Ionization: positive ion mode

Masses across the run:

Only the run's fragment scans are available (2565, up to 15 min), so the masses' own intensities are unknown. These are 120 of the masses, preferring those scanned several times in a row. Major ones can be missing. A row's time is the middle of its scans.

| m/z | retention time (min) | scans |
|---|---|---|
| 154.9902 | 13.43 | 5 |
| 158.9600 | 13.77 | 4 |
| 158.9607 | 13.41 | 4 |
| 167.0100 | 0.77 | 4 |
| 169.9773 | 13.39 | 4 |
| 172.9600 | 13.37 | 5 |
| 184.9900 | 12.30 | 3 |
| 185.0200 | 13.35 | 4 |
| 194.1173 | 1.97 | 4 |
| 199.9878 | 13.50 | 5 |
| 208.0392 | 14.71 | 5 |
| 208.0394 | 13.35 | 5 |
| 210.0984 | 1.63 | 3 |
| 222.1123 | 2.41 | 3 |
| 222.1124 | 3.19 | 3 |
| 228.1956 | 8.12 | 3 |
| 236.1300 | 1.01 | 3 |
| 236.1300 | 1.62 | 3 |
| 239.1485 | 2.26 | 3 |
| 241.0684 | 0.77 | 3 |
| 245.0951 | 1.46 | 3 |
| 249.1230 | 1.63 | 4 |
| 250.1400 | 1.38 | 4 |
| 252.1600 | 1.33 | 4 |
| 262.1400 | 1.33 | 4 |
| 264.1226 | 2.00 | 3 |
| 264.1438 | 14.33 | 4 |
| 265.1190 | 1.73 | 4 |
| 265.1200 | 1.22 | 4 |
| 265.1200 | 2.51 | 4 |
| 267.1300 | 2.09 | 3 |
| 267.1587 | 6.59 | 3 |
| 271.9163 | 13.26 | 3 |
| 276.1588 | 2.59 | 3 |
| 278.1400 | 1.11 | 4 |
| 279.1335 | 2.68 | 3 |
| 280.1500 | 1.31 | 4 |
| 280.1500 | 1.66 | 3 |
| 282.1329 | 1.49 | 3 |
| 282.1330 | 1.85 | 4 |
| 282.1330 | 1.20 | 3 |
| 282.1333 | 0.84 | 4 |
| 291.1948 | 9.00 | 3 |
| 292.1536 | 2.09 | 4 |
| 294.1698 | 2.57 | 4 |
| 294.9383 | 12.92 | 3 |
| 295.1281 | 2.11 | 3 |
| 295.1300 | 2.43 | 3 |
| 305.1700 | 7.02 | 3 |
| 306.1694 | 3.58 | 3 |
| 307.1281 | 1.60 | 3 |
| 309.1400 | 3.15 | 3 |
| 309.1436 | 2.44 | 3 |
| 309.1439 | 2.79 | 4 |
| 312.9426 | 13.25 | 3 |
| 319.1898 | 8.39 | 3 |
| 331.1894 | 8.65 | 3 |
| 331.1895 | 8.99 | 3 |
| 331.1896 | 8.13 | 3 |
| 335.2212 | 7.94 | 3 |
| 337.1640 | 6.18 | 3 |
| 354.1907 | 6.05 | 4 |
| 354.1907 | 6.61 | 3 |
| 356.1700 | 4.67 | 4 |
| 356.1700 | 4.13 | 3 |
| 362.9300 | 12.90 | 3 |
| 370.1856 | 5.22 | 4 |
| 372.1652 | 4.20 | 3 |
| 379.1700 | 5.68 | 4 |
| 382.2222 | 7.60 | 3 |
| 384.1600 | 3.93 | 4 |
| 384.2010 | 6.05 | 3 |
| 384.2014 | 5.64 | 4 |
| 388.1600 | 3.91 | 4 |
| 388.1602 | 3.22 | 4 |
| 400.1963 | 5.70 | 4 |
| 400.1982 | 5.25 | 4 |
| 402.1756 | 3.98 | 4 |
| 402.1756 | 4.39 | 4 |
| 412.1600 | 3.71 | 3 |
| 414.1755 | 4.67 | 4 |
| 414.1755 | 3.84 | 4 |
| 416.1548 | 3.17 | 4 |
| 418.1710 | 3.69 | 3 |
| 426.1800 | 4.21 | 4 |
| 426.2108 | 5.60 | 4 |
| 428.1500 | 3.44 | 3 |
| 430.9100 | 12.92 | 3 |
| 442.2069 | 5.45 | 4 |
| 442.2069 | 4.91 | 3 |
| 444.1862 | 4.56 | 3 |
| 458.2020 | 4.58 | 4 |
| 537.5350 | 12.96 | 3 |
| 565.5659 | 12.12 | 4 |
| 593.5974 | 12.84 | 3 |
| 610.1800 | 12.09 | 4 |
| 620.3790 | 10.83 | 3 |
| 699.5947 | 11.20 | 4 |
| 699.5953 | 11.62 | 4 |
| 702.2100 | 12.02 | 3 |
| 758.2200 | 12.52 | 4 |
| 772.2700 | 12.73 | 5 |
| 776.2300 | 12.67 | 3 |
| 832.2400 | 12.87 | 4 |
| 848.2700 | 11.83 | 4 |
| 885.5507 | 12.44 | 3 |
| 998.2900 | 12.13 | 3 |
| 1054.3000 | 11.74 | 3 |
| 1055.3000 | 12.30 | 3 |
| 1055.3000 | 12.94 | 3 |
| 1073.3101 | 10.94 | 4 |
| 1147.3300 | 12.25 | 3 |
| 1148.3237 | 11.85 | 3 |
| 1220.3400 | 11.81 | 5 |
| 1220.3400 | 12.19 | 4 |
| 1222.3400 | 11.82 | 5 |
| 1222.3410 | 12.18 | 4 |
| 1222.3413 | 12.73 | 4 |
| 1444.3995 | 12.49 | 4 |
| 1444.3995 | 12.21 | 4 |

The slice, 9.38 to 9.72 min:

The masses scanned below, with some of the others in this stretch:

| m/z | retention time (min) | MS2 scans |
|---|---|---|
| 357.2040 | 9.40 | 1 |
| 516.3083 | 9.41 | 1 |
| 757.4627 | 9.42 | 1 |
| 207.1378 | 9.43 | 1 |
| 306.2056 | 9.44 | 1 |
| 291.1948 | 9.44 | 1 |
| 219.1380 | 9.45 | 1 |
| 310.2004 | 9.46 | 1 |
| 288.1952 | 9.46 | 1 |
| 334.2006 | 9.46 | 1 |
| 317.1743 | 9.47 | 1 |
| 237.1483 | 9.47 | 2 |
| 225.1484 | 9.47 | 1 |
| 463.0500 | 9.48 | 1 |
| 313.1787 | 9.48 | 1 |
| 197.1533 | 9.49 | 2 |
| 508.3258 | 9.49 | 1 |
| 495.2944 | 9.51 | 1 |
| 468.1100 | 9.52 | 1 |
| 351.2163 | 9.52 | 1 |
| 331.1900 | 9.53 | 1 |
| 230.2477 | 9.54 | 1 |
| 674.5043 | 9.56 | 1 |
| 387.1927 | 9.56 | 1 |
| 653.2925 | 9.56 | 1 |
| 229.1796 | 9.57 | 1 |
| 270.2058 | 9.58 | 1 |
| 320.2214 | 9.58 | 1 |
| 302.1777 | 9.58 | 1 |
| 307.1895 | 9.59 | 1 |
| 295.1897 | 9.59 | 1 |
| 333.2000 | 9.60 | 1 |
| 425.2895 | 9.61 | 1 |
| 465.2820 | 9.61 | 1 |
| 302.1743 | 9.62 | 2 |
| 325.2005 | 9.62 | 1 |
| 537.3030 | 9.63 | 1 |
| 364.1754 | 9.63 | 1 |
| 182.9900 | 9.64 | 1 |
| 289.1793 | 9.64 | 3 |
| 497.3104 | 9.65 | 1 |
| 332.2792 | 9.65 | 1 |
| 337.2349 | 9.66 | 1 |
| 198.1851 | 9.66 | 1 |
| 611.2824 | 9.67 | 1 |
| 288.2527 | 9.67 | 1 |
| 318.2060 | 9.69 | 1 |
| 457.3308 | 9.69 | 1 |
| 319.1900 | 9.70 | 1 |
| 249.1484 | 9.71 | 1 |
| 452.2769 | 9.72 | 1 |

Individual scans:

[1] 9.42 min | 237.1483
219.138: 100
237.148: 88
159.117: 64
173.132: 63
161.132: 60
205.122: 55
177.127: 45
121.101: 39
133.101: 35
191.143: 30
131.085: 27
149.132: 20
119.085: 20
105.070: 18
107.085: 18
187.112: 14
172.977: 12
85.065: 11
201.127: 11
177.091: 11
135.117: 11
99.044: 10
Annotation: Ion C14H21O3+, likely [M+H]+ of C14H20O3; structure open.
Fragment ions:
237.148 = C14H21O3+ precursor
219.138 = C14H19O2+
205.122 = C13H17O2+
201.127 = C14H17O+
191.143 = C13H19O+
187.112 = C13H15O+
177.127 = C12H17O+
177.091 = C11H13O2+
173.132 = C13H17+
161.132 = C12H17+
159.117 = C12H15+
149.132 = C11H17+
135.117 = C10H15+
133.101 = C10H13+
131.085 = C10H11+
121.101 = C9H13+
119.085 = C9H11+
107.085 = C8H11+
105.070 = C8H9+
99.044 = C5H7O2+
85.065 = C5H9O+

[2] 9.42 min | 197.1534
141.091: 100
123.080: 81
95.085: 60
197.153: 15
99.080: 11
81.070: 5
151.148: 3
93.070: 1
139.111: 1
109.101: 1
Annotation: Ion formula C12H21O2+; adduct and structure open.
Fragment ions:
197.153 = C12H21O2+ precursor
141.091 = C8H13O2+
123.080 = C8H11O+
99.080 = C6H11O+
95.085 = C7H11+
81.070 = C6H9+

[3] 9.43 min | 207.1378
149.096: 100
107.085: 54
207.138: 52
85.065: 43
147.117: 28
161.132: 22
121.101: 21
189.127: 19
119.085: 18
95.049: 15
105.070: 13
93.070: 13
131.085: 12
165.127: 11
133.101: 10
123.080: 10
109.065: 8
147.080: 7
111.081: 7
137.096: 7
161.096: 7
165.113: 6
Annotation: Ion formula C13H19O2+; adduct and structure open.
Fragment ions:
207.138 = C13H19O2+ precursor
189.127 = C13H17O+
165.127 = C11H17O+
161.132 = C12H17+
161.096 = C11H13O+
149.096 = C10H13O+
147.117 = C11H15+
147.080 = C10H11O+
137.096 = C9H13O+
133.101 = C10H13+
131.085 = C10H11+
123.080 = C8H11O+
121.101 = C9H13+
119.085 = C9H11+
111.081 = C7H11O+
109.065 = C7H9O+
107.085 = C8H11+
105.070 = C8H9+
95.049 = C6H7O+
93.070 = C7H9+
85.065 = C5H9O+

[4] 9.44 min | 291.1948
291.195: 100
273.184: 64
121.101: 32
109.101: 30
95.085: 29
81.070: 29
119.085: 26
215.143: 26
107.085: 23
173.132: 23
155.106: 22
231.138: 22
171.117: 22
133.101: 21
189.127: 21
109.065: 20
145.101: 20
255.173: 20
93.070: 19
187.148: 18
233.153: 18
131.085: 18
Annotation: Ion formula C18H27O3+; adduct and structure open.
Fragment ions:
291.195 = C18H27O3+ precursor
273.184 = C18H25O2+
255.173 = C18H23O+
233.153 = C15H21O2+
231.138 = C15H19O2+
215.143 = C15H19O+
189.127 = C13H17O+
187.148 = C14H19+
173.132 = C13H17+
171.117 = C13H15+
155.106 = C9H15O2+
145.101 = C11H13+
133.101 = C10H13+
131.085 = C10H11+
121.101 = C9H13+
119.085 = C9H11+
109.101 = C8H13+
109.065 = C7H9O+
107.085 = C8H11+
95.085 = C7H11+
93.070 = C7H9+
81.070 = C6H9+

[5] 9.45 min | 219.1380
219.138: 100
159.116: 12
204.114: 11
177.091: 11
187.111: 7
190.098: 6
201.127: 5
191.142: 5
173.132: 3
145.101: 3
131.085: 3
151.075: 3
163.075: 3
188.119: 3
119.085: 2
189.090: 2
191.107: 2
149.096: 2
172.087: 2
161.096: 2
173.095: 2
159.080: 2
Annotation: Elutes with scan 1, and the two masses fit one molecule, C14H20O3, as [M+H]+ there and [M+H-H2O]+ here. That would make the ion C14H19O2+.
Fragment ions:
219.138 = C14H19O2+ precursor
204.114 = C13H16O2+•
201.127 = C14H17O+
191.142 = C13H19O+
191.107 = C12H15O2+
190.098 = C12H14O2+•
189.090 = C12H13O2+
188.119 = C13H16O+•
187.111 = C13H15O+
177.091 = C11H13O2+
173.132 = C13H17+
173.095 = C12H13O+
172.087 = C12H12O+•
163.075 = C10H11O2+
161.096 = C11H13O+
159.116 = C12H15+
159.080 = C11H11O+
151.075 = C9H11O2+
149.096 = C10H13O+
145.101 = C11H13+
131.085 = C10H11+
119.085 = C9H11+

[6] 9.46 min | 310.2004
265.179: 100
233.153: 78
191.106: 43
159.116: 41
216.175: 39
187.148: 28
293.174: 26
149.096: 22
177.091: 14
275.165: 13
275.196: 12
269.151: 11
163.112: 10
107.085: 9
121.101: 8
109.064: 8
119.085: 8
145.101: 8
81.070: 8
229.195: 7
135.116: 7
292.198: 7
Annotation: Ion formula C17H28NO4+; adduct and structure open.
Fragment ions:
293.174 = C17H25O4+
265.179 = C16H25O3+
233.153 = C15H21O2+
216.175 = C15H22N+
191.106 = C12H15O2+
187.148 = C14H19+
177.091 = C11H13O2+
163.112 = C11H15O+
159.116 = C12H15+
149.096 = C10H13O+
145.101 = C11H13+
135.116 = C10H15+
121.101 = C9H13+
119.085 = C9H11+
109.064 = C7H9O+
107.085 = C8H11+
81.070 = C6H9+

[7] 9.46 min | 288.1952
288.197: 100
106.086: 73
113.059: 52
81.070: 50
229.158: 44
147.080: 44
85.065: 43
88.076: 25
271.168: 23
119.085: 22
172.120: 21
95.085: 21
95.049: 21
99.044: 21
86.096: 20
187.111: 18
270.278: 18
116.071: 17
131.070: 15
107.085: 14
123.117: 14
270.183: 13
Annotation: Ion formula C18H26NO2+; adduct and structure open.
Fragment ions:
288.197 = C18H26NO2+ precursor
229.158 = C16H21O+
187.111 = C13H15O+
147.080 = C10H11O+
123.117 = C9H15+
119.085 = C9H11+
113.059 = C6H9O2+
107.085 = C8H11+
99.044 = C5H7O2+
95.085 = C7H11+
95.049 = C6H7O+
85.065 = C5H9O+
81.070 = C6H9+

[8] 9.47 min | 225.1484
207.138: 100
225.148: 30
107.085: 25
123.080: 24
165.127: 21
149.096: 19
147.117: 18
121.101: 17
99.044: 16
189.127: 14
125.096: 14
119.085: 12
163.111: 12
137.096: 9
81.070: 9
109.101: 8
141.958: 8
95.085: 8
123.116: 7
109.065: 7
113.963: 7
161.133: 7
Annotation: Ion C13H21O3+, likely [M+H]+ of C13H20O3; structure open.
Fragment ions:
225.148 = C13H21O3+ precursor
207.138 = C13H19O2+
189.127 = C13H17O+
165.127 = C11H17O+
163.111 = C11H15O+
161.133 = C12H17+
149.096 = C10H13O+
147.117 = C11H15+
137.096 = C9H13O+
125.096 = C8H13O+
123.116 = C9H15+
123.080 = C8H11O+
121.101 = C9H13+
119.085 = C9H11+
109.101 = C8H13+
109.065 = C7H9O+
107.085 = C8H11+
99.044 = C5H7O2+
95.085 = C7H11+
81.070 = C6H9+

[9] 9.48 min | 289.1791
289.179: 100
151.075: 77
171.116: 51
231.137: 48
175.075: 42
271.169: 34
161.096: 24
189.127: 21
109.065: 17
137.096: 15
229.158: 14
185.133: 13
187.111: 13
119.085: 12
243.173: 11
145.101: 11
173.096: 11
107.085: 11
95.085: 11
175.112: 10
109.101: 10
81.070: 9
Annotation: Ion formula C18H25O3+; adduct and structure open.
Fragment ions:
289.179 = C18H25O3+ precursor
271.169 = C18H23O2+
243.173 = C17H23O+
231.137 = C15H19O2+
229.158 = C16H21O+
189.127 = C13H17O+
187.111 = C13H15O+
185.133 = C14H17+
175.112 = C12H15O+
175.075 = C11H11O2+
173.096 = C12H13O+
171.116 = C13H15+
161.096 = C11H13O+
151.075 = C9H11O2+
145.101 = C11H13+
137.096 = C9H13O+
119.085 = C9H11+
109.101 = C8H13+
109.065 = C7H9O+
107.085 = C8H11+
95.085 = C7H11+
81.070 = C6H9+

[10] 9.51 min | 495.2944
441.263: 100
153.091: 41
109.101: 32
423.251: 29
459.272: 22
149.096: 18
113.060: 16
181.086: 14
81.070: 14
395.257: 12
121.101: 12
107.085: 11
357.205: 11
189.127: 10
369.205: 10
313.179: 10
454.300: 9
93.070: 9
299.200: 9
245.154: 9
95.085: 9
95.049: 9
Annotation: Ion formula C27H43O8+; adduct and structure open.
Fragment ions:
459.272 = C27H39O6+
441.263 = C27H37O5+
423.251 = C27H35O4+
395.257 = C26H35O3+
299.200 = C20H27O2+
245.154 = C16H21O2+
189.127 = C13H17O+
181.086 = C10H13O3+
153.091 = C9H13O2+
149.096 = C10H13O+
121.101 = C9H13+
113.060 = C6H9O2+
109.101 = C8H13+
107.085 = C8H11+
95.085 = C7H11+
95.049 = C6H7O+
93.070 = C7H9+
81.070 = C6H9+

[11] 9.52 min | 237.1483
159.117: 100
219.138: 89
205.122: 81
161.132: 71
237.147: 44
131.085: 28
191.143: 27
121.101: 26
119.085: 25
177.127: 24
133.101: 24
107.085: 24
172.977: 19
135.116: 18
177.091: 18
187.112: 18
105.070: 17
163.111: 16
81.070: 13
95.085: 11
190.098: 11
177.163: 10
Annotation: Ion C14H21O3+, likely [M+H]+ of C14H20O3; structure open.
Fragment ions:
237.147 = C14H21O3+ precursor
219.138 = C14H19O2+
205.122 = C13H17O2+
191.143 = C13H19O+
190.098 = C12H14O2+•
187.112 = C13H15O+
177.127 = C12H17O+
177.091 = C11H13O2+
163.111 = C11H15O+
161.132 = C12H17+
159.117 = C12H15+
135.116 = C10H15+
133.101 = C10H13+
131.085 = C10H11+
121.101 = C9H13+
119.085 = C9H11+
107.085 = C8H11+
105.070 = C8H9+
95.085 = C7H11+
81.070 = C6H9+

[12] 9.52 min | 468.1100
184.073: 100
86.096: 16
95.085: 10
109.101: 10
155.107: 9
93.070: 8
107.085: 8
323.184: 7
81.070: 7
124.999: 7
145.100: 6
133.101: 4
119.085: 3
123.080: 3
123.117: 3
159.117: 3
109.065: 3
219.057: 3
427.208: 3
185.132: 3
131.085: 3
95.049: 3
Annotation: Low-mass fragments fit 155.107 C9H15O2+, 109.101 C8H13+, 107.085 C8H11+, 95.085 C7H11+, 93.070 C7H9+, 86.096 C5H12N+, 81.070 C6H9+.

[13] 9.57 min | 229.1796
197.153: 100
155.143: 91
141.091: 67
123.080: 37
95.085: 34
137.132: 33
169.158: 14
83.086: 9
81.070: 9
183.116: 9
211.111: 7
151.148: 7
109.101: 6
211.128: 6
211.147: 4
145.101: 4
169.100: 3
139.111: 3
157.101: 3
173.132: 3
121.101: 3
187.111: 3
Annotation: Ion C13H25O3+, likely [M+H]+ of C13H24O3; structure open.
Fragment ions:
197.153 = C12H21O2+
169.158 = C11H21O+
155.143 = C10H19O+
151.148 = C11H19+
141.091 = C8H13O2+
137.132 = C10H17+
123.080 = C8H11O+
109.101 = C8H13+
95.085 = C7H11+
83.086 = C6H11+
81.070 = C6H9+

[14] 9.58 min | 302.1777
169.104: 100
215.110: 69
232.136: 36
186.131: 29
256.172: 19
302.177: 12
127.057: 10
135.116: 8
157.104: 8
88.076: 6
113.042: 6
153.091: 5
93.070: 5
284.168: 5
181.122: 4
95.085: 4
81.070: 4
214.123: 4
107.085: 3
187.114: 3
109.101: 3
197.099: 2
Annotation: Ion C15H28NO3S+, likely [M+H]+ of C15H27NO3S; structure open. Likely class: Carboxylic acids and derivatives.
Fragment ions:
302.177 = C15H28NO3S+ precursor
284.168 = C15H26NO2S+
256.172 = C14H26NOS+
232.136 = C11H22NO2S+
215.110 = C11H19O2S+
186.131 = C10H20NS+
169.104 = C10H17S+
157.104 = C9H17S+
153.091 = C9H13O2+
135.116 = C10H15+
127.057 = C7H11S+
113.042 = C6H9S+
93.070 = C7H9+
88.076 = C4H10NO+

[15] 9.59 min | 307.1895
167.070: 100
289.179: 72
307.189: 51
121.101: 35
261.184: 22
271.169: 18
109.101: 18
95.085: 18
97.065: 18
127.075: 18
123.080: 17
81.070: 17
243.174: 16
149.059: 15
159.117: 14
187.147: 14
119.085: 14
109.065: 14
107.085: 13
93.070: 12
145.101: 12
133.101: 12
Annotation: Ion formula C18H27O4+; adduct and structure open.
Fragment ions:
307.189 = C18H27O4+ precursor
289.179 = C18H25O3+
271.169 = C18H23O2+
261.184 = C17H25O2+
243.174 = C17H23O+
187.147 = C14H19+
167.070 = C9H11O3+
159.117 = C12H15+
149.059 = C9H9O2+
145.101 = C11H13+
133.101 = C10H13+
127.075 = C7H11O2+
123.080 = C8H11O+
121.101 = C9H13+
119.085 = C9H11+
109.101 = C8H13+
109.065 = C7H9O+
107.085 = C8H11+
97.065 = C6H9O+
95.085 = C7H11+
93.070 = C7H9+
81.070 = C6H9+

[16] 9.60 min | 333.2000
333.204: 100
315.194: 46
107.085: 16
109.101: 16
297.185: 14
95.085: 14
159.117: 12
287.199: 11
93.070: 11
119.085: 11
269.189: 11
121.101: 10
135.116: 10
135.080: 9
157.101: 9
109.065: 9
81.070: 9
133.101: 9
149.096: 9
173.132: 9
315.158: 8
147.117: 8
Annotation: Low-mass fragments fit 173.132 C13H17+, 159.117 C12H15+, 157.101 C12H13+, 149.096 C10H13O+, 147.117 C11H15+, 135.116 C10H15+, 135.080 C9H11O+, 133.101 C10H13+, 121.101 C9H13+, 119.085 C9H11+, 109.101 C8H13+, 109.065 C7H9O+, 107.085 C8H11+, 95.085 C7H11+, 93.070 C7H9+, 81.070 C6H9+.

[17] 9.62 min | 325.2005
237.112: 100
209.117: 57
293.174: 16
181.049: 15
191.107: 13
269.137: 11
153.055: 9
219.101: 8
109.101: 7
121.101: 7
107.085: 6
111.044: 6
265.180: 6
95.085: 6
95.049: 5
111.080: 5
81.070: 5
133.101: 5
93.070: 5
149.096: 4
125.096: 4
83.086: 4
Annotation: Ion C18H29O5+, likely [M+H]+ of C18H28O5; structure open.
Fragment ions:
293.174 = C17H25O4+
269.137 = C14H21O5+
265.180 = C16H25O3+
237.112 = C13H17O4+
209.117 = C12H17O3+
191.107 = C12H15O2+
181.049 = C9H9O4+
153.055 = C8H9O3+
133.101 = C10H13+
121.101 = C9H13+
111.080 = C7H11O+
111.044 = C6H7O2+
109.101 = C8H13+
107.085 = C8H11+
95.085 = C7H11+
95.049 = C6H7O+
93.070 = C7H9+
81.070 = C6H9+

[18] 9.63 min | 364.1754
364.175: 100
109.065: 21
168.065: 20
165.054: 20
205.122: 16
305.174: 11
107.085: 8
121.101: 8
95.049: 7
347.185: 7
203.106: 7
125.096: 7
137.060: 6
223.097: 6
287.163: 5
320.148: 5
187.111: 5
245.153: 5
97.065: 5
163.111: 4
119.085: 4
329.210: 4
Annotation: Best ion formula, uncertain: C19H26NO6+.
Fragment ions:
364.175 = C19H26NO6+ precursor
320.148 = C17H22NO5+
305.174 = C18H25O4+
287.163 = C18H23O3+
245.153 = C16H21O2+
223.097 = C12H15O4+
205.122 = C13H17O2+
203.106 = C13H15O2+
187.111 = C13H15O+
168.065 = C8H10NO3+
165.054 = C9H9O3+
163.111 = C11H15O+
137.060 = C8H9O2+
125.096 = C8H13O+
121.101 = C9H13+
119.085 = C9H11+
109.065 = C7H9O+
107.085 = C8H11+
97.065 = C6H9O+
95.049 = C6H7O+

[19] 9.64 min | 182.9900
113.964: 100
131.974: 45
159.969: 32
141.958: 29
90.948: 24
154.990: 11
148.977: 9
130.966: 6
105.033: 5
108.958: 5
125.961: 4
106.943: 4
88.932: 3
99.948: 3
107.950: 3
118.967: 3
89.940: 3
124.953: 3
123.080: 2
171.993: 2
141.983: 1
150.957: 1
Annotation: Reads as inorganic or metal-containing ion.

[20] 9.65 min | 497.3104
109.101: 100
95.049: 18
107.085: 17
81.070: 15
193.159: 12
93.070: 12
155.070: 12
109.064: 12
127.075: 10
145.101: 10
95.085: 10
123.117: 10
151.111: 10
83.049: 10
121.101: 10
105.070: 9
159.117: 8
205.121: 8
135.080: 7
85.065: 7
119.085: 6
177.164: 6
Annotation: Ion C27H45O8+, likely [M+H]+ of C27H44O8; structure open.
Fragment ions:
205.121 = C13H17O2+
193.159 = C13H21O+
177.164 = C13H21+
159.117 = C12H15+
155.070 = C8H11O3+
151.111 = C10H15O+
145.101 = C11H13+
135.080 = C9H11O+
127.075 = C7H11O2+
123.117 = C9H15+
121.101 = C9H13+
119.085 = C9H11+
109.101 = C8H13+
109.064 = C7H9O+
107.085 = C8H11+
105.070 = C8H9+
95.085 = C7H11+
95.049 = C6H7O+
93.070 = C7H9+
85.065 = C5H9O+
83.049 = C5H7O+
81.070 = C6H9+

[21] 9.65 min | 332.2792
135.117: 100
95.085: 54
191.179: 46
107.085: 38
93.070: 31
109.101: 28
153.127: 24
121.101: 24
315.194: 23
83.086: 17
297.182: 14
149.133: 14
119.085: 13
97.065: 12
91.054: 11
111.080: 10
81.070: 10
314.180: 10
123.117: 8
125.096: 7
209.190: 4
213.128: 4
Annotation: Ion C18H38NO4+, likely [M+NH4]+ of C18H34O4; structure open.
Possible structures for C18H34O4 [M+NH4]+ (probability):
CC(C)CC(C)(C#CC(C)(CC(C)C)OCCO)OCCO, p=0.29
something else, p=0.71
Fragment ions:
153.127 = C10H17O+
149.133 = C11H17+
135.117 = C10H15+
125.096 = C8H13O+
123.117 = C9H15+
121.101 = C9H13+
119.085 = C9H11+
111.080 = C7H11O+
109.101 = C8H13+
107.085 = C8H11+
97.065 = C6H9O+
95.085 = C7H11+
93.070 = C7H9+
91.054 = C7H7+
83.086 = C6H11+
81.070 = C6H9+

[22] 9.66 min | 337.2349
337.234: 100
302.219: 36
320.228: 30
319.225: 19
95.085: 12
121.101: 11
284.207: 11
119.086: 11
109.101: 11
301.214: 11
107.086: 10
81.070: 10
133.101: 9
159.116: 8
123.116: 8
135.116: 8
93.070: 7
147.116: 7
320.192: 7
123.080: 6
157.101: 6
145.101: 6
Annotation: Appears at about the same time as scan 21, and the two masses fit one molecule, C18H34O4, as [M+NH4]+ there and [M+Na]+ here. So this ion is probably C18H34NaO4+.
Fragment ions:
337.234 = C18H34NaO4+ precursor
319.225 = C18H32NaO3+
159.116 = C12H15+
157.101 = C12H13+
147.116 = C11H15+
145.101 = C11H13+
135.116 = C10H15+
133.101 = C10H13+
123.116 = C9H15+
123.080 = C8H11O+
121.101 = C9H13+
119.086 = C9H11+
109.101 = C8H13+
107.086 = C8H11+
95.085 = C7H11+
93.070 = C7H9+
81.070 = C6H9+

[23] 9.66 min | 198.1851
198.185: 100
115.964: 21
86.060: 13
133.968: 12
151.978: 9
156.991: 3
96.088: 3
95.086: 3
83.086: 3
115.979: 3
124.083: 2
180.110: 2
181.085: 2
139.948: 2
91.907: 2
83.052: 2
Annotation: Ion C12H24NO+, likely [M+H]+ of C12H23NO; structure open.

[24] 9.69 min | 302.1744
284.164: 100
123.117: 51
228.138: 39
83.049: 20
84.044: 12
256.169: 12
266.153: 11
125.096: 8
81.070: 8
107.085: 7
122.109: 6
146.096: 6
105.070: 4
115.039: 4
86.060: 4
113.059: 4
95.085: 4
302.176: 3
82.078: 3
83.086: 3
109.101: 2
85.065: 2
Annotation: Ion C18H24NO3+, likely [M+H]+ of C18H23NO3; structure open.
Fragment ions:
302.176 = C18H24NO3+ precursor
284.164 = C18H22NO2+
266.153 = C18H20NO+
256.169 = C17H22NO+
228.138 = C15H18NO+
146.096 = C10H12N+
125.096 = C8H13O+
123.117 = C9H15+
115.039 = C5H7O3+
113.059 = C6H9O2+
107.085 = C8H11+
105.070 = C8H9+
86.060 = C4H8NO+
84.044 = C4H6NO+
83.049 = C5H7O+
81.070 = C6H9+

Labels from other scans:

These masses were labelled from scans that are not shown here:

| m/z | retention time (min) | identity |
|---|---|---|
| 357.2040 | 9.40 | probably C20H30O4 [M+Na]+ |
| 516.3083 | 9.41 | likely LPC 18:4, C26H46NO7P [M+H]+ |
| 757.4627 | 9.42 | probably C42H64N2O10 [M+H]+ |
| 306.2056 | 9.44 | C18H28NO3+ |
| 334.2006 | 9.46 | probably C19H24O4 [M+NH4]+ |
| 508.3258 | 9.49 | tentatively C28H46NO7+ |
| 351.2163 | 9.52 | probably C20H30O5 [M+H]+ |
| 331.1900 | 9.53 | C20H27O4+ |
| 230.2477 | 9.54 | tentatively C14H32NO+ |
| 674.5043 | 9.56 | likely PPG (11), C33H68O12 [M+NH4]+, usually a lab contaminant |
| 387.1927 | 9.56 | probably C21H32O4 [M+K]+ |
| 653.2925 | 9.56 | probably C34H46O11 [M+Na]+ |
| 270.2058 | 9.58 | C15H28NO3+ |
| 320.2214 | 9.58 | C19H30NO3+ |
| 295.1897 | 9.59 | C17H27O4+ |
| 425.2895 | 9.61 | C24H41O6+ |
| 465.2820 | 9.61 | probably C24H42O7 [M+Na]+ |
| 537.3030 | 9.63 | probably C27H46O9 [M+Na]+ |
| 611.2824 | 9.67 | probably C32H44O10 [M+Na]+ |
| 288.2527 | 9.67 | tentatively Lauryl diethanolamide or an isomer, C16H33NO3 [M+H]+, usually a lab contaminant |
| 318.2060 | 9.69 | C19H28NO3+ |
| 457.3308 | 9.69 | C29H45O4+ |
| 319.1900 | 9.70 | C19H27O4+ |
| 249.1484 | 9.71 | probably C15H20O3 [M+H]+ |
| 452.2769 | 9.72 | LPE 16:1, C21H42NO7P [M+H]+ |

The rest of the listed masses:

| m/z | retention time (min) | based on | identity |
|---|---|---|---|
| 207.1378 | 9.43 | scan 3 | C13H19O2+ |
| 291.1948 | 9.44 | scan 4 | C18H27O3+ |
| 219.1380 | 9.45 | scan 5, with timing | probably [M+H-H2O]+ of the molecule that gives 237.1483 (C14H20O3) |
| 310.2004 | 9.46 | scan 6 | C17H28NO4+ |
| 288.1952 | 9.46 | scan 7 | C18H26NO2+ |
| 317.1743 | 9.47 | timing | probably [M+H]+ of the molecule that gives 334.2006 (C19H24O4) |
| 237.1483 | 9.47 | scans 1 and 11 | probably C14H20O3 [M+H]+ |
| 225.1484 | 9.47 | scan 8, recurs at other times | probably C13H20O3 [M+H]+ (perhaps background, or a peak's tail) |
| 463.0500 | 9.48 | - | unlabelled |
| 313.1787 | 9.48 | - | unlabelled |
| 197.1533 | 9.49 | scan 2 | C12H21O2+ |
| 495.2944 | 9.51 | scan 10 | C27H43O8+ |
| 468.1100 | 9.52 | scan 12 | unlabelled |
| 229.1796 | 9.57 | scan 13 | probably C13H24O3 [M+H]+ |
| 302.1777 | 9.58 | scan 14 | probably C15H27NO3S [M+H]+ |
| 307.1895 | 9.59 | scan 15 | C18H27O4+ |
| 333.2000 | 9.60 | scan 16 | unlabelled |
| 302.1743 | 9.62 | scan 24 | probably C18H23NO3 [M+H]+ |
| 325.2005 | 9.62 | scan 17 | probably C18H28O5 [M+H]+ |
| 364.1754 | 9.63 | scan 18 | tentatively C19H26NO6+ |
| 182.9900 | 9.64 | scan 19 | probably an inorganic or metal-containing ion |
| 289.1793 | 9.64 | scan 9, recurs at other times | C18H25O3+ (perhaps background, or a peak's tail) |
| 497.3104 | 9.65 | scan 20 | probably C27H44O8 [M+H]+ |
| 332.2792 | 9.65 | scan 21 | probably C18H34O4 [M+NH4]+ |
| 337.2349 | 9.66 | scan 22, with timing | probably [M+Na]+ of the molecule that gives 332.2792 (C18H34O4) |
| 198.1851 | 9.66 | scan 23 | probably C12H23NO [M+H]+ |

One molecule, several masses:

- At 9.46 min, 2 masses probably come from one molecule, C19H24O4: 334.2006 [M+NH4]+ and 317.1743 [M+H]+.
- At 9.47 min, 2 masses probably come from one molecule, C14H20O3: 237.1483 [M+H]+ and 219.1380 [M+H-H2O]+.
- At 9.65 min, 2 masses probably come from one molecule, C18H34O4: 332.2792 [M+NH4]+ and 337.2349 [M+Na]+.